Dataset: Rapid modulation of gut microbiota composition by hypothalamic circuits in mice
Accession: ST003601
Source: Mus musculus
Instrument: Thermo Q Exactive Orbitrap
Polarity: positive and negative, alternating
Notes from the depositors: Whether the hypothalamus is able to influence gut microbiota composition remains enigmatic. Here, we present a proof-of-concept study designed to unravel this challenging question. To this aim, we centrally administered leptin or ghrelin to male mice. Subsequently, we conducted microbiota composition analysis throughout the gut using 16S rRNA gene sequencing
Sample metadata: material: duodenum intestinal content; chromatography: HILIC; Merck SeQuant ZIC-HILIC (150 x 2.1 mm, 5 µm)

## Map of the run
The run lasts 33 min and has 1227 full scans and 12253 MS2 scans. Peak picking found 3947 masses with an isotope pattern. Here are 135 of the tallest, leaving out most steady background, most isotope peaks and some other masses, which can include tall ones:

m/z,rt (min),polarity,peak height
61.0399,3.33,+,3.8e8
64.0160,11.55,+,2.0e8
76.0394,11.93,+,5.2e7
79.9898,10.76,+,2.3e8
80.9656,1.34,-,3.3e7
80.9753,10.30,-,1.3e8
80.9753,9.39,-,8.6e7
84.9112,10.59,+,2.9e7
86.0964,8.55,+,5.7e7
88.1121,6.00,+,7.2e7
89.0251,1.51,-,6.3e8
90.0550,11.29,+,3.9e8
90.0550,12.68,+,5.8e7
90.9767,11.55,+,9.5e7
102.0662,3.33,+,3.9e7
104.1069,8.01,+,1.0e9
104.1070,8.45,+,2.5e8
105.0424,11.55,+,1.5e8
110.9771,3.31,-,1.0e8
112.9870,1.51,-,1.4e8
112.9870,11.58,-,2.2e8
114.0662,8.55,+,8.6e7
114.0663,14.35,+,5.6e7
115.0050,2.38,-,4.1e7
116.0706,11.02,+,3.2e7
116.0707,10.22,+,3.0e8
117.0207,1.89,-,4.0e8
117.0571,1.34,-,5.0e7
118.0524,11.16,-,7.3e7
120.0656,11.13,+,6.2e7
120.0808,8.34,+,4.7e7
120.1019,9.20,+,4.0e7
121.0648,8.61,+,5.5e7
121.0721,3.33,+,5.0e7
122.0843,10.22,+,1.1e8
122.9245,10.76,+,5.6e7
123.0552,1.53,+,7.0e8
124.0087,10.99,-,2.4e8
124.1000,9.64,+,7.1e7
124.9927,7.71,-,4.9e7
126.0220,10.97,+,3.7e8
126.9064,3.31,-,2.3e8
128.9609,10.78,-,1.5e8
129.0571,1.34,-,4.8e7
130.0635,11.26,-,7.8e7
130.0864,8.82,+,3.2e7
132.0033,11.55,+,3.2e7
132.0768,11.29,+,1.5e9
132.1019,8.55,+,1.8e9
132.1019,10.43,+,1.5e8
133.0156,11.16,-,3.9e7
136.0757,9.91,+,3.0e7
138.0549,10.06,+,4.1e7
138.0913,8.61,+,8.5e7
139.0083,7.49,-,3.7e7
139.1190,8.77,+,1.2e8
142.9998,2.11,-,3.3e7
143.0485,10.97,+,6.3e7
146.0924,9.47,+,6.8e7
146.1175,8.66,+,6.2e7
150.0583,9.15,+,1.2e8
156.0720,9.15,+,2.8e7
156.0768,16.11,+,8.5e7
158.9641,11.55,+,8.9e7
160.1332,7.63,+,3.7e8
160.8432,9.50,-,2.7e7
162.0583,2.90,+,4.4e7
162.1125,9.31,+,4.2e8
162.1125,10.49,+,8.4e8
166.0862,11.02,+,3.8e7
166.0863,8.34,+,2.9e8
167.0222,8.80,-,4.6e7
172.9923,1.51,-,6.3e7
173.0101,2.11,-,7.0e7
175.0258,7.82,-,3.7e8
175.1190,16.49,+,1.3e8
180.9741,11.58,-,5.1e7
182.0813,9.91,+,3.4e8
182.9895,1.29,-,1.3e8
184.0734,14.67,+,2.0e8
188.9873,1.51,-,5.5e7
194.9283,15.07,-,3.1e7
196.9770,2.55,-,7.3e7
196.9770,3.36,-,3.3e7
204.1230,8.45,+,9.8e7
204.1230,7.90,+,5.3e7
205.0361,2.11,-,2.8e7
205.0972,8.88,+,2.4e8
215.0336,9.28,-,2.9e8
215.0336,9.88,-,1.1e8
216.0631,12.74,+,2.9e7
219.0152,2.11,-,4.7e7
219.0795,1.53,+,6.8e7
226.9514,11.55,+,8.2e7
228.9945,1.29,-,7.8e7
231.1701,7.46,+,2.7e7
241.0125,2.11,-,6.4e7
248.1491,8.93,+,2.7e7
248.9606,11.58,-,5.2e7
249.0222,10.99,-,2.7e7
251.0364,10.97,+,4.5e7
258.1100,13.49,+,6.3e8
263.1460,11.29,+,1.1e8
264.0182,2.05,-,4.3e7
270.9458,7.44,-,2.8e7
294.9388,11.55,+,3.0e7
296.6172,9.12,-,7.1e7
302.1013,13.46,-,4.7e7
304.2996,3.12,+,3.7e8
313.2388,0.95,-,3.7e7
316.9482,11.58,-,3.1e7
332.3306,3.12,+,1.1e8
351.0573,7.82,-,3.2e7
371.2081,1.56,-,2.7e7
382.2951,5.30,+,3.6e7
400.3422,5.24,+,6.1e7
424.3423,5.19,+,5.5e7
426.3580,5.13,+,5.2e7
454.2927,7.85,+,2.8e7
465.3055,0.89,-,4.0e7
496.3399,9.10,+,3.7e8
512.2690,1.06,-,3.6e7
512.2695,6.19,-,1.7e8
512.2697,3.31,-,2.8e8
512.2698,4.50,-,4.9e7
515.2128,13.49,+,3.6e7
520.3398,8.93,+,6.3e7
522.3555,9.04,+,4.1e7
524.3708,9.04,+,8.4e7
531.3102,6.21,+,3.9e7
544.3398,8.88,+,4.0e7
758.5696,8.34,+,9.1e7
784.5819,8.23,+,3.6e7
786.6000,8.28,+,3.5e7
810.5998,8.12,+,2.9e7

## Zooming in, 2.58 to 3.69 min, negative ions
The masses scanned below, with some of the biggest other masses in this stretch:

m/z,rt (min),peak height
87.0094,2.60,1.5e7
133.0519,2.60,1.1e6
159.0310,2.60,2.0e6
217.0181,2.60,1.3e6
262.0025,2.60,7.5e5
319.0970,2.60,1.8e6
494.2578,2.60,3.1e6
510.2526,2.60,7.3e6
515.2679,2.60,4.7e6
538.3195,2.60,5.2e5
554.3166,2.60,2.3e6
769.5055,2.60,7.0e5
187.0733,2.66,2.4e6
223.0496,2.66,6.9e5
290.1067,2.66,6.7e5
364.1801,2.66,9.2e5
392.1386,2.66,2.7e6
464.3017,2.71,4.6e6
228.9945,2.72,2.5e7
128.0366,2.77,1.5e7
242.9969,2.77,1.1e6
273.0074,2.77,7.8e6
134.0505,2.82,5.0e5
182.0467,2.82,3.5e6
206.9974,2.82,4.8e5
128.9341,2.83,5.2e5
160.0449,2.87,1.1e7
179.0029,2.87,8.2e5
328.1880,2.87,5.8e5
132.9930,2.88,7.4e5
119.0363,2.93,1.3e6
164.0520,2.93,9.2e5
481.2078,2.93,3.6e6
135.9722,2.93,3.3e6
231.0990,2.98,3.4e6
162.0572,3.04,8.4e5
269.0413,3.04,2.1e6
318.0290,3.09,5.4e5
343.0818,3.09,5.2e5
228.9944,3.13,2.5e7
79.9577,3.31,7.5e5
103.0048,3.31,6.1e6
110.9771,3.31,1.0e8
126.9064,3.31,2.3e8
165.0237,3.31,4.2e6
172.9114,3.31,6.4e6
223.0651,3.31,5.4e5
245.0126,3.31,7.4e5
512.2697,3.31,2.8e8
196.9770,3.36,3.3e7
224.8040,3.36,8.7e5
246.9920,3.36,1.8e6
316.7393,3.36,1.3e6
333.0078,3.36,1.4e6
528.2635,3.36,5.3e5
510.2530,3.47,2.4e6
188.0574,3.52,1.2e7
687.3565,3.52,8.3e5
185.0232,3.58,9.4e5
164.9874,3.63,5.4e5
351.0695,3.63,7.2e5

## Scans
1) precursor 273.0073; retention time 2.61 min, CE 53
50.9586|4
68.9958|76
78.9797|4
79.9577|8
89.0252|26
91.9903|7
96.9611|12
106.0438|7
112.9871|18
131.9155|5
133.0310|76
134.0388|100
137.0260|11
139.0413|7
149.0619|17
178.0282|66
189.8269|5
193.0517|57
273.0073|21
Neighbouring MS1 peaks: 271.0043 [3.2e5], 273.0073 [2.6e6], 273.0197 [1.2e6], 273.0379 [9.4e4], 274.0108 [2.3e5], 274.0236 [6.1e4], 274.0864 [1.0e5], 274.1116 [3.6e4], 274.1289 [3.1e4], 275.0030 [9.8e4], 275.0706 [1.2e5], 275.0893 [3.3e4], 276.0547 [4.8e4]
Composition C10H9O7S-; not identified further. A better scan would help confirm this.

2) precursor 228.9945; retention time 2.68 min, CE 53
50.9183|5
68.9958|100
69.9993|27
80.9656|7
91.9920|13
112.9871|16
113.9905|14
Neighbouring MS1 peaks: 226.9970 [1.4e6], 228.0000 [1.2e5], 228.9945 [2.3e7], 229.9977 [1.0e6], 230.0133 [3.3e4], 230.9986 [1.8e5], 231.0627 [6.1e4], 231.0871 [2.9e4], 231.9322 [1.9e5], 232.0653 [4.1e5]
Composition C4H3F6O4-; not identified further. Confidence 0.96. Likely class: Organooxygen compounds. A better scan would help confirm this.
Peaks: 68.9958 CF3-

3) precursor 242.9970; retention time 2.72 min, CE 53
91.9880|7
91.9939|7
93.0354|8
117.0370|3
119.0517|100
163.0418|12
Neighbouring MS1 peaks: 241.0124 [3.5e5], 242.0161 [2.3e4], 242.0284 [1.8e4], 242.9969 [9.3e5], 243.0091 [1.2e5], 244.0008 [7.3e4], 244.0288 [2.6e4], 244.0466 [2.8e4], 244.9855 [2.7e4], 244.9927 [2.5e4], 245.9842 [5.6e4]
Ion C9H7O6S-, likely [M-H]- of C9H8O6S; structure open.

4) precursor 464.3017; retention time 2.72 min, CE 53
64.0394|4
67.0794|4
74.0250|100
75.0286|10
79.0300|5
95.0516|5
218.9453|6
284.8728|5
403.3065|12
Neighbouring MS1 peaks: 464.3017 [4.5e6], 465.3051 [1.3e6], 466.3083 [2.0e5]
[M-H]- of C26H43NO6; probably glycocholic acid, CC(CCC(=O)NCC(=O)O)C1CCC2C3C(O)CC4CC(O)CCC4(C)C3CC(O)C12C or a near isomer. Confidence 0.79. Likely class: Steroids and steroid derivatives. A better scan would help confirm this.
Peaks: 74.0250 C2H4NO2-
Possible structures for C26H43NO6 [M-H]- (probability): glycohyocholic acid, CC(CCC(=O)NCC(=O)O)C1CCC2C3C(O)C(O)C4CC(O)CCC4(C)C3CCC12C, p=0.14; glycocholic acid, CC(CCC(=O)NCC(=O)O)C1CCC2C3C(O)CC4CC(O)CCC4(C)C3CC(O)C12C, p=0.14; CC(CCC(=O)NCC(=O)O)C1CCC2C3(O)CCC4CC(O)CCC4(C)C3CC(O)C12C, p=0.03; other, p=0.69

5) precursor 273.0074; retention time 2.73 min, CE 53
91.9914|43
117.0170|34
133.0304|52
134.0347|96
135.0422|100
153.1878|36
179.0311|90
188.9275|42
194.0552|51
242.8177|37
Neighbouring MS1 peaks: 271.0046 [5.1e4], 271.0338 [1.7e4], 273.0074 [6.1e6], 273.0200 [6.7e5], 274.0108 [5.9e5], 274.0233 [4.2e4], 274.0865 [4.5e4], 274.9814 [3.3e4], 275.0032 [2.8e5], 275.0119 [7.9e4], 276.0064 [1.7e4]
Ion formula probably C10H9O7S-. Much of the strong signal is not assigned to this ion.

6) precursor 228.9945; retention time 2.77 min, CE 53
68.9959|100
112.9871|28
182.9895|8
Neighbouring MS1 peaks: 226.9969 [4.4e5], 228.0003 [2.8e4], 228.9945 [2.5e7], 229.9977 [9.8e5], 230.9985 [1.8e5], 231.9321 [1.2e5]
Ion formula probably C4H3F6O4-. Confidence 0.84.
Peaks: 68.9959 CF3-; 182.9895 C3HF6O2- (CH2O2 lost)

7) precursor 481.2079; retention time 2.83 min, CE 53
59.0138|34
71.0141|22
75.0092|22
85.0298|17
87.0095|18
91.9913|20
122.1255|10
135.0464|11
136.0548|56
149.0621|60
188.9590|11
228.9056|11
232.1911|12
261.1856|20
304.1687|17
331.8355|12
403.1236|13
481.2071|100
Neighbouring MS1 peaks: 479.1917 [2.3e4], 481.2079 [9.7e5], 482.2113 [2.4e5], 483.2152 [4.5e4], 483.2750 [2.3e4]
Ion C24H33O10-, likely [M-H]- of C24H34O10; structure open.

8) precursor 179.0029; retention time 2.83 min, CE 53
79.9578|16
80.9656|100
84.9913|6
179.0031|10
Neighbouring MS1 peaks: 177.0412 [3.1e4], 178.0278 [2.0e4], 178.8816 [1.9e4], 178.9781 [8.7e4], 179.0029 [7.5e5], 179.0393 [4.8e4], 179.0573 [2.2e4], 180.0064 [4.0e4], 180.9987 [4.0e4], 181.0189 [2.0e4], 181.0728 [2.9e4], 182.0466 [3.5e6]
Reads as inorganic or metal-containing ion. Confidence 0.80.

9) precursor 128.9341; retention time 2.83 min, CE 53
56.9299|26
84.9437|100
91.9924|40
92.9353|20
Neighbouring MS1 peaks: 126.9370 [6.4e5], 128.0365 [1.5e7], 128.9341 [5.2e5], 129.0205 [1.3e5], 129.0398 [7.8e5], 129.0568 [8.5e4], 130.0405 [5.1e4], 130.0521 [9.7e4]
Reads as inorganic or metal-containing ion. Confidence 0.65. The spectrum may be mixed.

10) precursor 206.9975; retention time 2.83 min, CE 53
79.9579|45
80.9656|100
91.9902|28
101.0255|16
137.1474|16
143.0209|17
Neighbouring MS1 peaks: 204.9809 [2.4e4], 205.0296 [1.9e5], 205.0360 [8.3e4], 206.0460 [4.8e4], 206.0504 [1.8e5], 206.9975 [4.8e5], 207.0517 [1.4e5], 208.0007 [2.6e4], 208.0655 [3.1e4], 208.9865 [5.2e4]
Formula candidates: C6H7O6S-, score 0.41. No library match.

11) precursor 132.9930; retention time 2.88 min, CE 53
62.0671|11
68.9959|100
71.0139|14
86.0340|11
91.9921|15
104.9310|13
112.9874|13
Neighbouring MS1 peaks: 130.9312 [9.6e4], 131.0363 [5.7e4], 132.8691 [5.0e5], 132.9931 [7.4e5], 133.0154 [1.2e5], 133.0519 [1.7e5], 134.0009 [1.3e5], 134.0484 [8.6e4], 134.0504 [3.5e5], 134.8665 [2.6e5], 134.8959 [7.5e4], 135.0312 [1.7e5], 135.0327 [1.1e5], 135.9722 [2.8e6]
Low-mass fragments fit 71.0139 C3H3O2-. Formula: undetermined. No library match. The spectrum may be mixed.

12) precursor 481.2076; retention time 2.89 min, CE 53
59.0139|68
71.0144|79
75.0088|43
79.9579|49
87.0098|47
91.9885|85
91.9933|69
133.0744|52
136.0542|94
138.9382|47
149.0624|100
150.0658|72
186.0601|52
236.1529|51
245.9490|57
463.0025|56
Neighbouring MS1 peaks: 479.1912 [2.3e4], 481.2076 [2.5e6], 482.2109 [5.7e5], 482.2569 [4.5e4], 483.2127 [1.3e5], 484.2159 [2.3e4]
Composition C24H33O10-; not identified further. A better scan would help confirm this. Much of the strong signal is not assigned to this ion.

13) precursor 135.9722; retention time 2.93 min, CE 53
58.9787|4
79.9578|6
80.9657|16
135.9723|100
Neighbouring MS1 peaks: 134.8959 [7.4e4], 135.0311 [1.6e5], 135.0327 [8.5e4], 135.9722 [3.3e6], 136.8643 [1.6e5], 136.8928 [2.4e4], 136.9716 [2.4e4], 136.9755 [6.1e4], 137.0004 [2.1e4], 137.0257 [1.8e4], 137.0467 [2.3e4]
Reads as inorganic or metal-containing ion. A better scan would help confirm this. Confidence 0.78.

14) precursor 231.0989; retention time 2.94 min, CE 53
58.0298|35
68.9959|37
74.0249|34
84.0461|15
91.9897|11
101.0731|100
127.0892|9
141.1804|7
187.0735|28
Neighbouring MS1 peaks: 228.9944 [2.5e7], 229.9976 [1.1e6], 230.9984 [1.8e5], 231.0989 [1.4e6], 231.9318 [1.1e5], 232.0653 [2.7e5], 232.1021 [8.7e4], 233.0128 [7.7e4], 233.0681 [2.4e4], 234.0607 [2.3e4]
Ion C9H15N2O5-, likely [M-H]- of C9H16N2O5; structure open. Confidence 0.81. Likely class: Carboxylic acids and derivatives.
Peaks: 58.0298 C2H4NO-; 74.0249 C2H4NO2-; 84.0461 C4H6NO-; 101.0731 C4H9N2O-; 187.0735 C7H11N2O4- (C2H4O lost)
Possible structures for C9H16N2O5 [M-H]- (probability): 2-[[(2S)-2-acetamidopropanoyl]amino]-3-hydroxybutanoic acid, CC(=O)NC(C)C(=O)NC(C(=O)O)C(C)O (in silico), p=0.20; other, p=0.80

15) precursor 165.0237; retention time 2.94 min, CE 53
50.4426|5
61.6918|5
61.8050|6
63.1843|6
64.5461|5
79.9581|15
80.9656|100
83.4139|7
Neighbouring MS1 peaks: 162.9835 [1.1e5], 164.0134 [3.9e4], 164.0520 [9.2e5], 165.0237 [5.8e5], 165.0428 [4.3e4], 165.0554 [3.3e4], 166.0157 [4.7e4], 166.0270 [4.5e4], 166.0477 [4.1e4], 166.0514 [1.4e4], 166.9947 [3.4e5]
Ion C5H9O4S-, likely [M-H]- of C5H10O4S; structure open. Confidence 0.83.
Peaks: 80.9656 HO3S- (C5H8O lost)

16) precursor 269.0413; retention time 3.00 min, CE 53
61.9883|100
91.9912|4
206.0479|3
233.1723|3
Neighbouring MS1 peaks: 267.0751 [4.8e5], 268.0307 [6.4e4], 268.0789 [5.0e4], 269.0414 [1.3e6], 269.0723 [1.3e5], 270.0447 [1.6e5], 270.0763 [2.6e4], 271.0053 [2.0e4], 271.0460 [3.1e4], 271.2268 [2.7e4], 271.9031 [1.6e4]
Ion formula probably C10H9N2O7-. Confidence 0.88.

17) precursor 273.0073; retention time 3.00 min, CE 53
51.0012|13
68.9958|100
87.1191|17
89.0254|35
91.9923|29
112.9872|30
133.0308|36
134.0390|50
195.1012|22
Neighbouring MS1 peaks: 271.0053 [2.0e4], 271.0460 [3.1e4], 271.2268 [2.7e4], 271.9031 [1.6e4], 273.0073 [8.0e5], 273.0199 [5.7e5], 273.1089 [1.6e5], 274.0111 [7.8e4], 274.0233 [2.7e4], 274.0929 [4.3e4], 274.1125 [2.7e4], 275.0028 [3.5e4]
Composition C10H9O7S-; not identified further. A better scan would help confirm this. Much of the strong signal is not assigned to this ion.

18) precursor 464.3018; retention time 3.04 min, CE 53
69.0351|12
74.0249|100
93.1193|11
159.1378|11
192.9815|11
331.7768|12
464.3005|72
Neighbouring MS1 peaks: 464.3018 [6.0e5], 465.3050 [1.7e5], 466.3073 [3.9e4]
Ion C26H42NO6-, likely [M-H]- of C26H43NO6; structure open. Confidence 0.89. Likely class: Steroids and steroid derivatives.
Peaks: 69.0351 C4H5O-; 74.0249 C2H4NO2-; 464.3005 precursor
Possible structures for C26H43NO6 [M-H]- (probability): CC(CCC(=O)NCC(=O)O)C1CCC2C3CC(O)C4CC(O)CCC4(C)C3CC(O)C12C, p=0.17; other, p=0.83

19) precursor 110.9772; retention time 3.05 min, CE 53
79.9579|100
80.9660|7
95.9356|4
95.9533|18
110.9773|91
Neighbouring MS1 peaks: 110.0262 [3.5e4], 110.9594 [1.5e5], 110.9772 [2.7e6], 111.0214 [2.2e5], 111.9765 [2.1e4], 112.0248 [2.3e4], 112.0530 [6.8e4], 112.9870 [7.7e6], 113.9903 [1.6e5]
Reads as inorganic or metal-containing ion. Confidence 0.80.

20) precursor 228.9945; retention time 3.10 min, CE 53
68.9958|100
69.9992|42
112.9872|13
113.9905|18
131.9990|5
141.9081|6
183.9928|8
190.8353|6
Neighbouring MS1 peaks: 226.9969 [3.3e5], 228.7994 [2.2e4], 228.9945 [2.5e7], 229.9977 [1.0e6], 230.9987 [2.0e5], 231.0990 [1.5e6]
Composition C4H3F6O4-; not identified further. Confidence 0.97. Likely class: Organooxygen compounds. A better scan would help confirm this.
Peaks: 68.9958 CF3-

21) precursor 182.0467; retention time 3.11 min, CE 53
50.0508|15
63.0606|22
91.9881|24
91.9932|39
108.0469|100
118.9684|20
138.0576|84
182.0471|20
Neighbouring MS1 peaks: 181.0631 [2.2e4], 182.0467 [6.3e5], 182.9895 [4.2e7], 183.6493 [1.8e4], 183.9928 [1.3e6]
Mass differences fit CO2 to 138.0576, C2H2O3 to 108.0469. Formula: undetermined. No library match.

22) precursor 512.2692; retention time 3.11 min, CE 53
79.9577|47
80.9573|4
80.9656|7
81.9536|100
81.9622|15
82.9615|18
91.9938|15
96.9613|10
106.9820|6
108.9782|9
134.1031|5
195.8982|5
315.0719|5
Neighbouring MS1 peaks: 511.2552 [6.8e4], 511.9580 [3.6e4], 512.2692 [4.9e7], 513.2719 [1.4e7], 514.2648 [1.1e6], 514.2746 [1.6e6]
Ion C26H42NO7S-, likely [M-H]- of C26H43NO7S; structure open. Much of the strong signal is not assigned to this ion.

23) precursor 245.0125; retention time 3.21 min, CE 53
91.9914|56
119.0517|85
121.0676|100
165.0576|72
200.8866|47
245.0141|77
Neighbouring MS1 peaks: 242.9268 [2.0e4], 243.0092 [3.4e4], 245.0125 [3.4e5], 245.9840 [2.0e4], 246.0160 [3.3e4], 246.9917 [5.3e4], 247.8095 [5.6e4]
Composition C9H9O6S-; not identified further. Much of the strong signal is not assigned to this ion.

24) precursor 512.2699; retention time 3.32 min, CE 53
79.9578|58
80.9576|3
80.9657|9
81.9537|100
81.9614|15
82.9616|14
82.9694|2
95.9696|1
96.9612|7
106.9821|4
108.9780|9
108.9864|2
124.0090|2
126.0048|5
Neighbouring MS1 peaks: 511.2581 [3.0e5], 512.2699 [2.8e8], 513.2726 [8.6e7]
Ion C26H42NO7S-, likely [M-H]- of C26H43NO7S; structure open. Much of the strong signal is not assigned to this ion.

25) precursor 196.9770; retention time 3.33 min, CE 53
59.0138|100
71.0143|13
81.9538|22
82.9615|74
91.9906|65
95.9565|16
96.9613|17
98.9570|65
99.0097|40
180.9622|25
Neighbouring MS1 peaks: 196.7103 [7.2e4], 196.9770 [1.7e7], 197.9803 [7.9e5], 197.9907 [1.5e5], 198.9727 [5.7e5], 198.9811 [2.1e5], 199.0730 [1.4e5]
Low-mass fragments fit 71.0143 C3H3O2-, 59.0138 C2H3O2-. Formula: undetermined. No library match.

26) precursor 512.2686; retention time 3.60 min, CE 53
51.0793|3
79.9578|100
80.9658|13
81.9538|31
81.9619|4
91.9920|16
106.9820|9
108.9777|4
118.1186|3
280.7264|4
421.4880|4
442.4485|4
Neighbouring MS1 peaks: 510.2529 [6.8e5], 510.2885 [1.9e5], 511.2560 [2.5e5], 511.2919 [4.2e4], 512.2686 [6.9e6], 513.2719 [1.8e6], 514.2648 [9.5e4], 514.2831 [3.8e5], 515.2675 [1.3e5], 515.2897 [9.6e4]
Ion C26H42NO7S-, likely [M-H]- of C26H43NO7S; structure open. Confidence 0.90. Likely class: Steroids and steroid derivatives.
Peaks: 80.9658 HO3S-
Possible structures for C26H43NO7S [M-H]- (probability): CC(C=CC(=O)NCCS(=O)(=O)O)C1CCC2C3C(O)C(O)C4CC(O)CCC4(C)C3CCC12C, p=0.15; CC(CCC(=O)NCCS(=O)(=O)O)C1CCC2C3C(O)C=C4CC(O)CCC4(C)C3CC(O)C12C (in silico), p=0.03; other, p=0.82

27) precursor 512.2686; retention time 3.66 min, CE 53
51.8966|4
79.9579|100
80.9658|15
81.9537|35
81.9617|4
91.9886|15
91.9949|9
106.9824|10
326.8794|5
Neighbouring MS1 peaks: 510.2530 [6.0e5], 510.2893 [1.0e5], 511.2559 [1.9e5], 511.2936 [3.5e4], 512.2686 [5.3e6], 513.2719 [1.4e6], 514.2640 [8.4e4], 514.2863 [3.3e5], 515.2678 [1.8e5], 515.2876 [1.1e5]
Ion C26H42NO7S-, likely [M-H]- of C26H43NO7S; structure open. Confidence 0.90. Likely class: Steroids and steroid derivatives.
Peaks: 80.9658 HO3S-
Possible structures for C26H43NO7S [M-H]- (probability): CC(C=CC(=O)NCCS(=O)(=O)O)C1CCC2C3C(O)C(O)C4CC(O)CCC4(C)C3CCC12C, p=0.15; CC(CCC(=O)NCCS(=O)(=O)O)C1CCC2C3C(O)C=C4CC(O)CCC4(C)C3CC(O)C12C (in silico), p=0.03; other, p=0.82

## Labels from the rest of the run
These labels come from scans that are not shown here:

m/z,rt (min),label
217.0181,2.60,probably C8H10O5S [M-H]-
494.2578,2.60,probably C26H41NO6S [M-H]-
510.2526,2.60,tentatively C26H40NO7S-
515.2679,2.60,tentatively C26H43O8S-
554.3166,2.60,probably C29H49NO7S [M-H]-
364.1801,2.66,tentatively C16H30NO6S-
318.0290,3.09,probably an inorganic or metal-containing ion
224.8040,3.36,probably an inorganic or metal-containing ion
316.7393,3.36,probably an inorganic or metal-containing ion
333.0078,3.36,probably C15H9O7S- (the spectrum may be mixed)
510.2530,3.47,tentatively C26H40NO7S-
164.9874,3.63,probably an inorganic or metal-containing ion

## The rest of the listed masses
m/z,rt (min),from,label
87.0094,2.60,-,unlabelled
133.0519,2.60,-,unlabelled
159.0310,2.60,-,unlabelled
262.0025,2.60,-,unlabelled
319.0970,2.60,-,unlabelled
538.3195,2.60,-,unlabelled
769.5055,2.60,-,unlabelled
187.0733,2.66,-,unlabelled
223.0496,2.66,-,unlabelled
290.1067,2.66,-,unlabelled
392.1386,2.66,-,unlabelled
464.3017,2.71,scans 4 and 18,"likely glycocholic acid or an isomer, C26H43NO6 [M-H]-"
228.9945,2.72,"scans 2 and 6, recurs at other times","probably C4H3F6O4- (perhaps background, or a peak's tail)"
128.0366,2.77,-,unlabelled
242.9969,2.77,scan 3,probably C9H8O6S [M-H]-
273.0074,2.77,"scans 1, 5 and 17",probably C10H9O7S-
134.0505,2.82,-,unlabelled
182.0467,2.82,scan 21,unlabelled
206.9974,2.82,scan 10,unlabelled
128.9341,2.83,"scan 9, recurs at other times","probably an inorganic or metal-containing ion (perhaps background, or a peak's tail)"
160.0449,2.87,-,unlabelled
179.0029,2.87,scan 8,probably an inorganic or metal-containing ion
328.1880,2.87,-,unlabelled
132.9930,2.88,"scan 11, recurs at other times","unlabelled (perhaps background, or a peak's tail)"
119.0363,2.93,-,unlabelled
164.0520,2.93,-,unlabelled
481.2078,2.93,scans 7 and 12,probably C24H34O10 [M-H]-
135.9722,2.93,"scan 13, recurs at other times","probably an inorganic or metal-containing ion (perhaps background, or a peak's tail)"
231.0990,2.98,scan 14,probably C9H16N2O5 [M-H]-
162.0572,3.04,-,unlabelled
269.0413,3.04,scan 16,tentatively C10H9N2O7-
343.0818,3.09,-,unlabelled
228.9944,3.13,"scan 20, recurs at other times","probably C4H3F6O4- (perhaps background, or a peak's tail)"
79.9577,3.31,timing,probably an in-source fragment of the molecule that gives 512.2697 (C26H43NO7S)
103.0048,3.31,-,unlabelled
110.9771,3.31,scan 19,probably an inorganic or metal-containing ion
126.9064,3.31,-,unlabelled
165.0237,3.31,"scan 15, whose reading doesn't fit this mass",unlabelled
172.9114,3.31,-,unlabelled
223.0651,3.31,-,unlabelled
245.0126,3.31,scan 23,probably C9H9O6S- (the spectrum may be mixed)
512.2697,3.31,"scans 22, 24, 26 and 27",probably C26H43NO7S [M-H]- (the spectrum may be mixed)
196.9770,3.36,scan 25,unlabelled
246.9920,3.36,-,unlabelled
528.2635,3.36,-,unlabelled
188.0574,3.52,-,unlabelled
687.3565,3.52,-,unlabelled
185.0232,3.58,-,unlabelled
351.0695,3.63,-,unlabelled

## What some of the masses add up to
- At 3.31 min, 2 masses probably come from one molecule, C26H43NO7S: 512.2697 [M-H]- and 79.9577 fragment.